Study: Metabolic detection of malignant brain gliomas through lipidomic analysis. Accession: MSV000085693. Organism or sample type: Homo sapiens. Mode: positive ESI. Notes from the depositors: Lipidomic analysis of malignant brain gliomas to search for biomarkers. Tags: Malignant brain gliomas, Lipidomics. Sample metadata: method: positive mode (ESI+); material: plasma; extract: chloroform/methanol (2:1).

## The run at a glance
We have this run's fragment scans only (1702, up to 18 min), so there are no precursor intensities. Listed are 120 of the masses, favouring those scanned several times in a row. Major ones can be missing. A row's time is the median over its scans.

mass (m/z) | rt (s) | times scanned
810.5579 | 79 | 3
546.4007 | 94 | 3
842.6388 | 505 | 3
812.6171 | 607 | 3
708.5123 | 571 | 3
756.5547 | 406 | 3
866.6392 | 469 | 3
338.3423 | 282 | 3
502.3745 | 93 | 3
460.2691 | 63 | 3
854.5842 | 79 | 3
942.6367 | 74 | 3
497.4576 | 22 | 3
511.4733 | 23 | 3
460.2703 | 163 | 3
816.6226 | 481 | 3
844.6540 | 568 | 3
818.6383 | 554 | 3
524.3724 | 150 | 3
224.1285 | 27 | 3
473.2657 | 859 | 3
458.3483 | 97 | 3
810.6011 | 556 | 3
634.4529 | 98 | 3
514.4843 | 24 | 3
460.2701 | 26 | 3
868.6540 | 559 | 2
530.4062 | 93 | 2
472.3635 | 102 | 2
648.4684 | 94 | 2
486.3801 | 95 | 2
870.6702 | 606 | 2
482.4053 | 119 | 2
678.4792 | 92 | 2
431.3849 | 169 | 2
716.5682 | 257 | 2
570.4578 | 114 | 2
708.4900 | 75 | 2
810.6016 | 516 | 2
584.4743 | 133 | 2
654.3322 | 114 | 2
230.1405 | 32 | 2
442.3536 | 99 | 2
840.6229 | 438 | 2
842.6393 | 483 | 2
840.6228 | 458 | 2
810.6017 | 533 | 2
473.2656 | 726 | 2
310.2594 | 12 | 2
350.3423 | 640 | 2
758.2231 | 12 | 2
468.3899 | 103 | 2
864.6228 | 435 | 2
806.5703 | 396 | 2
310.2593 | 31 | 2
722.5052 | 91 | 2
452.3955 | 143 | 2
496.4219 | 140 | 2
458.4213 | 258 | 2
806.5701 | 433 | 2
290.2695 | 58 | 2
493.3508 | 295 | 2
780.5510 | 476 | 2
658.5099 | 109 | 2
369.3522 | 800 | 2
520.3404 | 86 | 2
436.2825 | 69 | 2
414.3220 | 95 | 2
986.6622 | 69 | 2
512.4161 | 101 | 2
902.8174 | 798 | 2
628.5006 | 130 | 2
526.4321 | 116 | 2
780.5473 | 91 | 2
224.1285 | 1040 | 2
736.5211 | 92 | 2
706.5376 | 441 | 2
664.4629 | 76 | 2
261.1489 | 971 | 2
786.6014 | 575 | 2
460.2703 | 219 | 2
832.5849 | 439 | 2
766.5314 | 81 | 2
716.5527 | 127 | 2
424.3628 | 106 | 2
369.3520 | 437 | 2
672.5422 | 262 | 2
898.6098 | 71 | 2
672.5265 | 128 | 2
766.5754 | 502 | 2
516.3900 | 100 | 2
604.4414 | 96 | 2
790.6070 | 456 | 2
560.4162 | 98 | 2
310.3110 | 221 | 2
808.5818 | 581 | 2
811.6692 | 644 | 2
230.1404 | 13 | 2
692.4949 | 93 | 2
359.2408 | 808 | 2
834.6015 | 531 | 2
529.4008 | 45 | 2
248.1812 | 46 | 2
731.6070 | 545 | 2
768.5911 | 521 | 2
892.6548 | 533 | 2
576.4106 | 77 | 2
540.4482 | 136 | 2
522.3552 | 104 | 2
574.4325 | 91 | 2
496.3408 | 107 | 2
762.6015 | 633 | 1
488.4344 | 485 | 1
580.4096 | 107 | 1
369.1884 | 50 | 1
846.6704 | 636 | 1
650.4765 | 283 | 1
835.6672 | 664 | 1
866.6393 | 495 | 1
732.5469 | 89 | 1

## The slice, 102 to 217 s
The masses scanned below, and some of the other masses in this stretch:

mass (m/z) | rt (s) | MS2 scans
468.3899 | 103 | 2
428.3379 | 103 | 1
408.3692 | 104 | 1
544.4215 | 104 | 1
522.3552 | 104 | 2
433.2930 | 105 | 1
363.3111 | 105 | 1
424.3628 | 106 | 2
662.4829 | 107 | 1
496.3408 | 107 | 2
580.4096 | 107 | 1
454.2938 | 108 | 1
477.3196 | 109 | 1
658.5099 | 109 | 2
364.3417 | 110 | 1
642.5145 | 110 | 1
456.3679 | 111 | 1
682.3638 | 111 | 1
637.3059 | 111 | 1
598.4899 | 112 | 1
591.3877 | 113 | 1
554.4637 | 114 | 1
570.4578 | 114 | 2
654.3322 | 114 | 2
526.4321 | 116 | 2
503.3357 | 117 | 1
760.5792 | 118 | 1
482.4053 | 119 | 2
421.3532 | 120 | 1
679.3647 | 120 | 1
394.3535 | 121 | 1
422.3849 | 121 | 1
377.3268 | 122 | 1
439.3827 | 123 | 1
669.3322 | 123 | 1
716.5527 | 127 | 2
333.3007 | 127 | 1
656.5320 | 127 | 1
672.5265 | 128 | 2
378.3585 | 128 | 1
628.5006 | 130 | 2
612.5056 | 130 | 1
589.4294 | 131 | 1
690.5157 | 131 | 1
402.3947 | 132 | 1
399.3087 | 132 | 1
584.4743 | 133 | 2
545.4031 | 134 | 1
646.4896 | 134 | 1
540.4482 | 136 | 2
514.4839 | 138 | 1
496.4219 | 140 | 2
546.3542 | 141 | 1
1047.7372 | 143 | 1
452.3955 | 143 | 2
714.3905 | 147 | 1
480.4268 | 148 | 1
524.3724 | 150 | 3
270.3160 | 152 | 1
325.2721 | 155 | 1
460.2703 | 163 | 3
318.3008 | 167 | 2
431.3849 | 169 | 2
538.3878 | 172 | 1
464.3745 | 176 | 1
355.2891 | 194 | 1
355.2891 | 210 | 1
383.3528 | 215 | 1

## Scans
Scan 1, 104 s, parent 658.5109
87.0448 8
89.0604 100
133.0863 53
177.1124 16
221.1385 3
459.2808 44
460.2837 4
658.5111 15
Peaks explained: 133.0863 C6H13O3+, 89.0604 C4H9O2+. Likely formula C33H68O11 ([M+NH4]+, ion C33H72NO11+).
Structure candidates for C33H68O11 [M+NH4]+, most likely first:
C13-Alcohol-10-ethoxylate, CCCCCCCCCCCCCOCCOCCOCCOCCOCCOCCOCCOCCOCCOCCO: 23%
CCCCCCCCCCCC(C)OCCOCCOCCOCCOCCOCCOCCOCCOCCOCCO: 20%
CC(C)CCCCCCCCCCOCCOCCOCCOCCOCCOCCOCCOCCOCCOCCO: 5%
not listed: 52%

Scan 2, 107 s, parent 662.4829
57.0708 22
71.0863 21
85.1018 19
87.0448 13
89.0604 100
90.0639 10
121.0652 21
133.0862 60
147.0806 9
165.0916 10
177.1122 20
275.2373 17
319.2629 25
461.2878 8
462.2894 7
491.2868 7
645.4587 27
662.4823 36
Assigned product ions: 645.4587 C35H65O10+, 121.0652 C8H9O+, 71.0863 C5H11+, 57.0708 C4H9+. Level 3: related to the [M+NH4]+ ion of Nonoxynol-9, CCCCCCCCCc1ccc(OCCOCCOCCOCCOCCOCCOCCOCCOCCO)cc1, with +C2H4 (+28.0313 Da). So [M+NH4]+ of C35H64O10. Treat the relationship as a lead only.

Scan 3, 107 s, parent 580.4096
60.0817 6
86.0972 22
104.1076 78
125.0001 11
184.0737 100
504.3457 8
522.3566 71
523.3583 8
Assigned product ions: 522.3566 C26H53NO7P+, 184.0737 C5H15NO4P+, 104.1076 C5H14NO+. Tentative composition C28H59N3O7P+.

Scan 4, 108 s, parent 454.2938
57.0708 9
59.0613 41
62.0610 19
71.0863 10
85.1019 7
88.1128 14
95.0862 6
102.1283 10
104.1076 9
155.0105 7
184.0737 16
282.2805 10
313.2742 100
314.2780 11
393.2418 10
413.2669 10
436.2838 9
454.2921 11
Assigned ions: 393.2418 C19H38O6P+, 184.0737 C5H15NO4P+, 88.1128 C5H14N+, 62.0610 C2H8NO+. The ion is C21H45NO7P+.

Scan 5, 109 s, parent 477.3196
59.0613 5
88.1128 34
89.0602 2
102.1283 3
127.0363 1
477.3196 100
Tentative composition C26H46NaO6+. This ion alone may not settle the call.

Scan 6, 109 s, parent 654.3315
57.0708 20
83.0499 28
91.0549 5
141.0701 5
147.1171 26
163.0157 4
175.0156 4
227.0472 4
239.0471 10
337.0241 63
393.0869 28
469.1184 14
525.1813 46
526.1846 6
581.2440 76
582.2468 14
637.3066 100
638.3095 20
Losses from the precursor: NH3 to 637.3066. Peaks explained: 637.3066 C33H51O8P2+, 581.2440 C29H43O8P2+, 525.1813 C25H35O8P2+, 393.0869 C15H23O8P2+, 147.1171 C11H15+, 83.0499 C5H7O+. Tentatively CC(C)(C)c1ccc(OP2(=O)OCC3(CO2)COP(=O)(Oc2ccc(C(C)(C)C)cc2C(C)(C)C)OC3)c(C(C)(C)C)c1 (C33H50O8P2, [M+NH4]+).
Structure candidates for C33H50O8P2 [M+NH4]+, most likely first:
CC(C)(C)c1ccc(OP2(=O)OCC3(CO2)COP(=O)(Oc2ccc(C(C)(C)C)cc2C(C)(C)C)OC3)c(C(C)(C)C)c1: 64%
not listed: 36%

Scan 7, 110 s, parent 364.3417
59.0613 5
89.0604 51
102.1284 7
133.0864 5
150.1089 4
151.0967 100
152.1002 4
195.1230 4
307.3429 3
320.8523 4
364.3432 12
Tentatively 2-[2-(2-tetradecoxyethoxy)ethoxy]ethanol, CCCCCCCCCCCCCCOCCOCCOCCO or a related isomer (C20H42O4, [M+NH4]+). Class: Organooxygen compounds.
Structure candidates for C20H42O4 [M+NH4]+, most likely first:
2-[2-(2-tetradecoxyethoxy)ethoxy]ethanol, CCCCCCCCCCCCCCOCCOCCOCCO: 49%
2-[2-(2-tetradecan-2-yloxyethoxy)ethoxy]ethanol, CCCCCCCCCCCCC(C)OCCOCCOCCO: 5%
not listed: 46%

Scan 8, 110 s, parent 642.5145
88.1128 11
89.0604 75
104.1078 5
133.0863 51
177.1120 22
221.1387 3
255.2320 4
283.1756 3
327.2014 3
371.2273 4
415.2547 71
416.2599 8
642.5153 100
Fragments: 415.2547 C18H39O10+, 133.0863 C6H13O3+, 89.0604 C4H9O2+. Likely formula C33H68O10 ([M+NH4]+, ion C33H72NO10+).
Structure candidates for C33H68O10 [M+NH4]+, most likely first:
CCCCCCCCCCCCCCCOCCOCCOCCOCCOCCOCCOCCOCCOCCO: 46%
CCCCCCCCCCCCCC(C)OCCOCCOCCOCCOCCOCCOCCOCCOCCO (in silico): 3%
not listed: 51%

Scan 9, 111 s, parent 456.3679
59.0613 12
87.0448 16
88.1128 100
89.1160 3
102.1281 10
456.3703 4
Tentative composition C26H50NO5+. A better scan would help confirm this.
Structure candidates for C26H46O5 [M+NH4]+, most likely first:
CCCCCCCCc1ccc(OCCOCCOCCOCCOCCCC)cc1: 11%
not listed: 89%

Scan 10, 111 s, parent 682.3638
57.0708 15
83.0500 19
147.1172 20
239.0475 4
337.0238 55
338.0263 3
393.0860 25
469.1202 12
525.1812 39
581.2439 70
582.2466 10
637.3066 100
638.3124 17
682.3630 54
Small ions: 147.1172 C11H15+, 83.0500 C5H7O+, 57.0708 C4H9+. Tentative formulas, best first: C35H56NO10S+, score 0.08. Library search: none.

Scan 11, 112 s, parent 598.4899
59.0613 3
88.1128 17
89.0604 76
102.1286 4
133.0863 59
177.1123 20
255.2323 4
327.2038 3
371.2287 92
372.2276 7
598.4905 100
Assigned product ions: 371.2287 C16H35O9+, 255.2323 C16H31O2+. Likely formula C31H64O9 ([M+NH4]+, ion C31H68NO9+).
Structure candidates for C31H64O9 [M+NH4]+, most likely first:
CCCCCCCCCCCCCCCOCCOCCOCCOCCOCCOCCOCCOCCO: 26%
CCCCCCCCCCCCCC(C)OCCOCCOCCOCCOCCOCCOCCOCCO (in silico): 5%
CC(C)CCCC(C)CCCC(C)CCOCCOCCOCCOCCOCCOCCOCCOCCO: 4%
not listed: 65%

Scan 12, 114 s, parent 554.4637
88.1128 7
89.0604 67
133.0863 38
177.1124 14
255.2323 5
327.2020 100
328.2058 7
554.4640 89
Peaks explained: 327.2020 C14H31O8+, 255.2323 C16H31O2+. Likely formula C29H60O8 ([M+NH4]+, ion C29H64NO8+).
Structure candidates for C29H60O8 [M+NH4]+, most likely first:
CCCCCCCCCCCCCCCOCCOCCOCCOCCOCCOCCOCCO: 24%
CCCCCCCCCCCCCC(C)OCCOCCOCCOCCOCCOCCOCCO (in silico): 6%
not listed: 70%

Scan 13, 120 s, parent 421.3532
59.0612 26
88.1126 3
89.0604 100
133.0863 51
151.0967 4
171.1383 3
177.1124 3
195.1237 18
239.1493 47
Assigned ions: 239.1493 C10H23O6+, 195.1237 C8H19O5+. Likely formula C23H48O6 ([M+H]+, ion C23H49O6+).
Structure candidates for C23H48O6 [M+H]+, most likely first:
2-[2-[2-[2-(2-tridecoxyethoxy)ethoxy]ethoxy]ethoxy]ethanol, CCCCCCCCCCCCCOCCOCCOCCOCCOCCO: 16%
CCCCCCCCCCCC(C)OCCOCCOCCOCCOCCO (in silico): 8%
not listed: 76%

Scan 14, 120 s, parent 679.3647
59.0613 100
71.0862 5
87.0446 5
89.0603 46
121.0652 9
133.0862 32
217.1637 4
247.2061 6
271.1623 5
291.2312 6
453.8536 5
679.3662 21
Small ions: 121.0652 C8H9O+, 89.0603 C4H9O2+, 59.0613 C2H7N2+. Often a marker: 89.0603 (polyethylene glycol unit); isomers are possible. Formula: undetermined. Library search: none.

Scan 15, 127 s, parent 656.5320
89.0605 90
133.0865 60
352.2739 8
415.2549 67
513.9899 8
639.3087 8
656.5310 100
Likely formula C34H70O10 ([M+NH4]+, ion C34H74NO10+).
Structure candidates for C34H70O10 [M+NH4]+, most likely first:
CCCCCCCCCCCCCCCCOCCOCCOCCOCCOCCOCCOCCOCCOCCO: 42%
not listed: 58%

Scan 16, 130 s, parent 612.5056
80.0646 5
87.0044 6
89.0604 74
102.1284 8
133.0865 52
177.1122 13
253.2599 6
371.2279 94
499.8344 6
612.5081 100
Likely formula C32H66O9 ([M+NH4]+, ion C32H70NO9+).
Structure candidates for C32H66O9 [M+NH4]+, most likely first:
CCCCCCCCCCCCCCCCOCCOCCOCCOCCOCCOCCOCCOCCO: 49%
CCCCCCCCCCCCCCC(C)OCCOCCOCCOCCOCCOCCOCCOCCO (in silico): 3%
not listed: 48%

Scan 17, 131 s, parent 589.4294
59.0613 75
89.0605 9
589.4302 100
Tentative composition C30H62NaO9+. This ion alone may not settle the call.

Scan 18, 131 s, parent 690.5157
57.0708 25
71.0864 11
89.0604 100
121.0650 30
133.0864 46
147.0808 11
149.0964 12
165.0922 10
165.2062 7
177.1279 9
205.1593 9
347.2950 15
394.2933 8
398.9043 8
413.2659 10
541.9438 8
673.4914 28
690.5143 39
Fragment formulas: 673.4914 C37H69O10+, 149.0964 C10H13O+, 147.0808 C10H11O+, 121.0650 C8H9O+, 71.0864 C5H11+, 57.0708 C4H9+. Likely formula C37H68O10 ([M+NH4]+, ion C37H72NO10+). Class: Phenol ethers.
Structure candidates for C37H68O10 [M+NH4]+, most likely first:
CCCCCCCCCCCCCc1ccc(OCCOCCOCCOCCOCCOCCOCCOCCOCCO)cc1 (in silico): 14%
not listed: 86%

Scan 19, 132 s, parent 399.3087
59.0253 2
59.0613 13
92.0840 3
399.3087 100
The ion is C21H44NaO5+. This ion alone may not settle the call.

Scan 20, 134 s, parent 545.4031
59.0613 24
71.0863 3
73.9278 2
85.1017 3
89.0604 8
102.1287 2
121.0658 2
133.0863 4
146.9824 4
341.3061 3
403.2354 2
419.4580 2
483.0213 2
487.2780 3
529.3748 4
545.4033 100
The ion is C28H58NaO8+. This ion alone may not settle the call.

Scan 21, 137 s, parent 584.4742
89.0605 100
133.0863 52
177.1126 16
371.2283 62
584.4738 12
Peaks explained: 371.2283 C16H35O9+, 177.1126 C8H17O4+, 133.0863 C6H13O3+, 89.0605 C4H9O2+. Tentatively CCCCCCCCCCCCCCOCCOCCOCCOCCOCCOCCOCCOCCO or a related isomer (C30H62O9, [M+NH4]+).

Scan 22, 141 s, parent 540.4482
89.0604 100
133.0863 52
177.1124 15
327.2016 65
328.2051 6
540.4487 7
Tentatively CCCCCCCCCCCCCCOCCOCCOCCOCCOCCOCCOCCO or a related isomer (C28H58O8, [M+NH4]+). Class: Organooxygen compounds.

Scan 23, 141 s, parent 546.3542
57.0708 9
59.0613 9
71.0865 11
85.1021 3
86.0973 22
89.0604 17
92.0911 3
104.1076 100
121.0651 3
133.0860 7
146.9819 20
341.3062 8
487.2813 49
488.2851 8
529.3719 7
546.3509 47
Losses: C3H9N (trimethylamine) to 487.2813. Diagnostic: 104.1076 choline. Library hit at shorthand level: LPC 18:0 | C26H54NO7P | [M+Na]+.

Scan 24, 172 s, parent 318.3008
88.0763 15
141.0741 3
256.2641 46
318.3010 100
Fragments: 256.2641 C16H34NO+, 88.0763 C4H10NO+. Likely formula C18H39NO3 ([M+H]+, ion C18H40NO3+).

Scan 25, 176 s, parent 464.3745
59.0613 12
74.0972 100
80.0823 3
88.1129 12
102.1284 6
Fragments: 102.1284 C6H16N+, 88.1129 C5H14N+, 74.0972 C4H12N+. Tentative composition C28H50NO4+.

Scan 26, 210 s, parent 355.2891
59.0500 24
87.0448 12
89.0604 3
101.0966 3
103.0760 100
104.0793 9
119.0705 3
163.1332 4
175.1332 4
Likely formula C17H36O6 ([M+NH4]+, ion C17H40NO6+). What was isolated is the M+1 isotope of that ion.

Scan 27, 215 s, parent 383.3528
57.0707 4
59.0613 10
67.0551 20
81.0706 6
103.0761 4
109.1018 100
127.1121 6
Assigned ions: 127.1121 C8H15O+, 109.1018 C8H13+, 67.0551 C5H7+. The ion is C24H47O3+. Class: Fatty Acyls.

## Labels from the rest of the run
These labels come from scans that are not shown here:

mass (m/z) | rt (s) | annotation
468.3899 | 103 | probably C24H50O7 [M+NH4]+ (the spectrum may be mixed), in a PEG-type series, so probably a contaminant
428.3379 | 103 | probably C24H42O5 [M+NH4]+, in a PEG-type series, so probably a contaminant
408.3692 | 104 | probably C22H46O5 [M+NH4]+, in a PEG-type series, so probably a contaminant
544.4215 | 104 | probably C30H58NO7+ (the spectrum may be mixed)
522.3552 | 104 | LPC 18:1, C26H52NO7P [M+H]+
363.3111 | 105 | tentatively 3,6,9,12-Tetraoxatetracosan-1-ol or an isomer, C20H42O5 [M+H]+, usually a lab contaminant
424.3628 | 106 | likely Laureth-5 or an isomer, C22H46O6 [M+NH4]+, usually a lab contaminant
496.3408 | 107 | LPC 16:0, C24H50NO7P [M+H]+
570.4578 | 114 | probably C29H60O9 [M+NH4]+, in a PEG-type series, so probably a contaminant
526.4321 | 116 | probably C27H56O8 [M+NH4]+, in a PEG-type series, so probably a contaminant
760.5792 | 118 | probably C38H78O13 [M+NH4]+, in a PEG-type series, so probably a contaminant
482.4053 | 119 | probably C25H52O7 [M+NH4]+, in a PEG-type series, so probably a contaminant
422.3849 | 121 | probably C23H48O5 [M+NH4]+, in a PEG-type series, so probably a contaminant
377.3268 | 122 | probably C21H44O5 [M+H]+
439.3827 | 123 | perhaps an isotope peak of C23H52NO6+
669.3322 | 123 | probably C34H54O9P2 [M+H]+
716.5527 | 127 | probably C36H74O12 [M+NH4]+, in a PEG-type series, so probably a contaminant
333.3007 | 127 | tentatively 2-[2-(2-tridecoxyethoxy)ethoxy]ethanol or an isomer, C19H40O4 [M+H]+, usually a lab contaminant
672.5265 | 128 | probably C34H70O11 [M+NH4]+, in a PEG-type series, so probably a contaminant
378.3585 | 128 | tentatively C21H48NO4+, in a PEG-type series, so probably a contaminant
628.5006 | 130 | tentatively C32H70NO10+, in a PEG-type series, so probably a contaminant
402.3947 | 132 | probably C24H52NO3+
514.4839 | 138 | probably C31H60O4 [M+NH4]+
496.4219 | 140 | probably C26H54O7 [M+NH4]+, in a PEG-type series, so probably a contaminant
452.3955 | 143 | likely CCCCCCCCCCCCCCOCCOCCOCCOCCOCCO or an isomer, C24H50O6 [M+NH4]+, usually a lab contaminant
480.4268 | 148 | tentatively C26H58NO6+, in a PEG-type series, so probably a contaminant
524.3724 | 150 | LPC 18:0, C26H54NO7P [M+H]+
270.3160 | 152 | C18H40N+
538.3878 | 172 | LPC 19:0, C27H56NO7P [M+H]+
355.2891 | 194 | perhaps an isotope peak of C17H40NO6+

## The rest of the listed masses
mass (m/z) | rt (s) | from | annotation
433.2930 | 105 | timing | probably [M+Na]+ of the molecule that gives 428.3379 (C24H42O5), in a PEG-type series, so probably a contaminant
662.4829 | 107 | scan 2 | probably C35H64O10 [M+NH4]+, in a PEG-type series, so probably a contaminant
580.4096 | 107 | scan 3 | tentatively C28H59N3O7P+
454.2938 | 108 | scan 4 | probably C21H45NO7P+
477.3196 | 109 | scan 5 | tentatively C26H46NaO6+
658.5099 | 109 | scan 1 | probably C33H68O11 [M+NH4]+
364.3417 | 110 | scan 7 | tentatively 2-[2-(2-tetradecoxyethoxy)ethoxy]ethanol or an isomer, C20H42O4 [M+NH4]+, usually a lab contaminant
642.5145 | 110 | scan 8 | probably C33H68O10 [M+NH4]+, in a PEG-type series, so probably a contaminant
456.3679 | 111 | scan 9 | tentatively C26H50NO5+
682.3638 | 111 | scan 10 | unknown
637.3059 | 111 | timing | probably [M+H]+ of the molecule that gives 654.3322 (C33H50O8P2), usually a lab contaminant
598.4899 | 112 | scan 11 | probably C31H64O9 [M+NH4]+, in a PEG-type series, so probably a contaminant
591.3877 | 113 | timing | probably [M+K]+ of the molecule that gives 570.4578 (C29H60O9), in a PEG-type series, so probably a contaminant
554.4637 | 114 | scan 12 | probably C29H60O8 [M+NH4]+, in a PEG-type series, so probably a contaminant
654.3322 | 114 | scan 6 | tentatively CC(C)(C)c1ccc(OP2(=O)OCC3(CO2)COP(=O)(Oc2ccc(C(C)(C)C)cc2C(C)(C)C)OC3)c(C(C)(C)C)c1, C33H50O8P2 [M+NH4]+, usually a lab contaminant
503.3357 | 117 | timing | probably [M+K]+ of the molecule that gives 482.4053 (C25H52O7), in a PEG-type series, so probably a contaminant
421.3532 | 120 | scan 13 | probably C23H48O6 [M+H]+
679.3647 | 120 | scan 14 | unknown
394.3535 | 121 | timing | probably [M+NH4]+ of the molecule that gives 377.3268 (C21H44O5)
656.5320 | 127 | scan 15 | probably C34H70O10 [M+NH4]+, in a PEG-type series, so probably a contaminant
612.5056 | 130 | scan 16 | probably C32H66O9 [M+NH4]+, in a PEG-type series, so probably a contaminant
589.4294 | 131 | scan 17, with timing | probably [M+Na]+ of the molecule that gives 584.4743 (tentatively CCCCCCCCCCCCCCOCCOCCOCCOCCOCCOCCOCCOCCO or an isomer), usually a lab contaminant
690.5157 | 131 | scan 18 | probably C37H68O10 [M+NH4]+
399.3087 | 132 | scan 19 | probably C21H44NaO5+
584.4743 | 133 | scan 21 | tentatively CCCCCCCCCCCCCCOCCOCCOCCOCCOCCOCCOCCOCCO or an isomer, C30H62O9 [M+NH4]+, usually a lab contaminant
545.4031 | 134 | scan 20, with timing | probably [M+Na]+ of the molecule that gives 540.4482 (tentatively CCCCCCCCCCCCCCOCCOCCOCCOCCOCCOCCOCCO or an isomer), usually a lab contaminant
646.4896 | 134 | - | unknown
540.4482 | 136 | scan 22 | tentatively CCCCCCCCCCCCCCOCCOCCOCCOCCOCCOCCOCCO or an isomer, C28H58O8 [M+NH4]+, usually a lab contaminant
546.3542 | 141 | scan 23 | putatively LPC 18:0, C26H54NO7P [M+Na]+
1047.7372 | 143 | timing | probably [2M+H]+ of the molecule that gives 546.3542 (putatively LPC 18:0)
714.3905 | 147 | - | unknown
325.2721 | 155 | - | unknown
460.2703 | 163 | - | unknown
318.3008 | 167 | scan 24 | probably C18H39NO3 [M+H]+
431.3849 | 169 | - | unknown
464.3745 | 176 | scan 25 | tentatively C28H50NO4+
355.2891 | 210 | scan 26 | perhaps an isotope peak of C17H40NO6+
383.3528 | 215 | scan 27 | C24H47O3+

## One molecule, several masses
- At 103 s, 2 masses probably come from one molecule, C24H42O5, in a PEG-type series, so probably a contaminant: 428.3379 [M+NH4]+ and 433.2930 [M+Na]+.
- At 114 s, 2 masses probably come from one molecule, C29H60O9, in a PEG-type series, so probably a contaminant: 570.4578 [M+NH4]+ and 591.3877 [M+K]+.
- At 114 s, 2 masses probably come from one molecule, tentatively CC(C)(C)c1ccc(OP2(=O)OCC3(CO2)COP(=O)(Oc2ccc(C(C)(C)C)cc2C(C)(C)C)OC3)c(C(C)(C)C)c1 (C33H50O8P2), usually a lab contaminant: 654.3322 [M+NH4]+ and 637.3059 [M+H]+.
- At 119 s, 2 masses probably come from one molecule, C25H52O7, in a PEG-type series, so probably a contaminant: 482.4053 [M+NH4]+ and 503.3357 [M+K]+.
- At 122 s, 2 masses probably come from one molecule, C21H44O5: 377.3268 [M+H]+ and 394.3535 [M+NH4]+.
- At 133 s, 2 masses probably come from one molecule, tentatively CCCCCCCCCCCCCCOCCOCCOCCOCCOCCOCCOCCOCCO or an isomer (C30H62O9), usually a lab contaminant: 584.4743 [M+NH4]+ and 589.4294 [M+Na]+.
- At 136 s, 2 masses probably come from one molecule, tentatively CCCCCCCCCCCCCCOCCOCCOCCOCCOCCOCCOCCO or an isomer (C28H58O8), usually a lab contaminant: 540.4482 [M+NH4]+ and 545.4031 [M+Na]+.
- At 141 s, 2 masses probably come from one molecule, putatively LPC 18:0 (C26H54NO7P): 546.3542 [M+Na]+ and 1047.7372 [2M+H]+.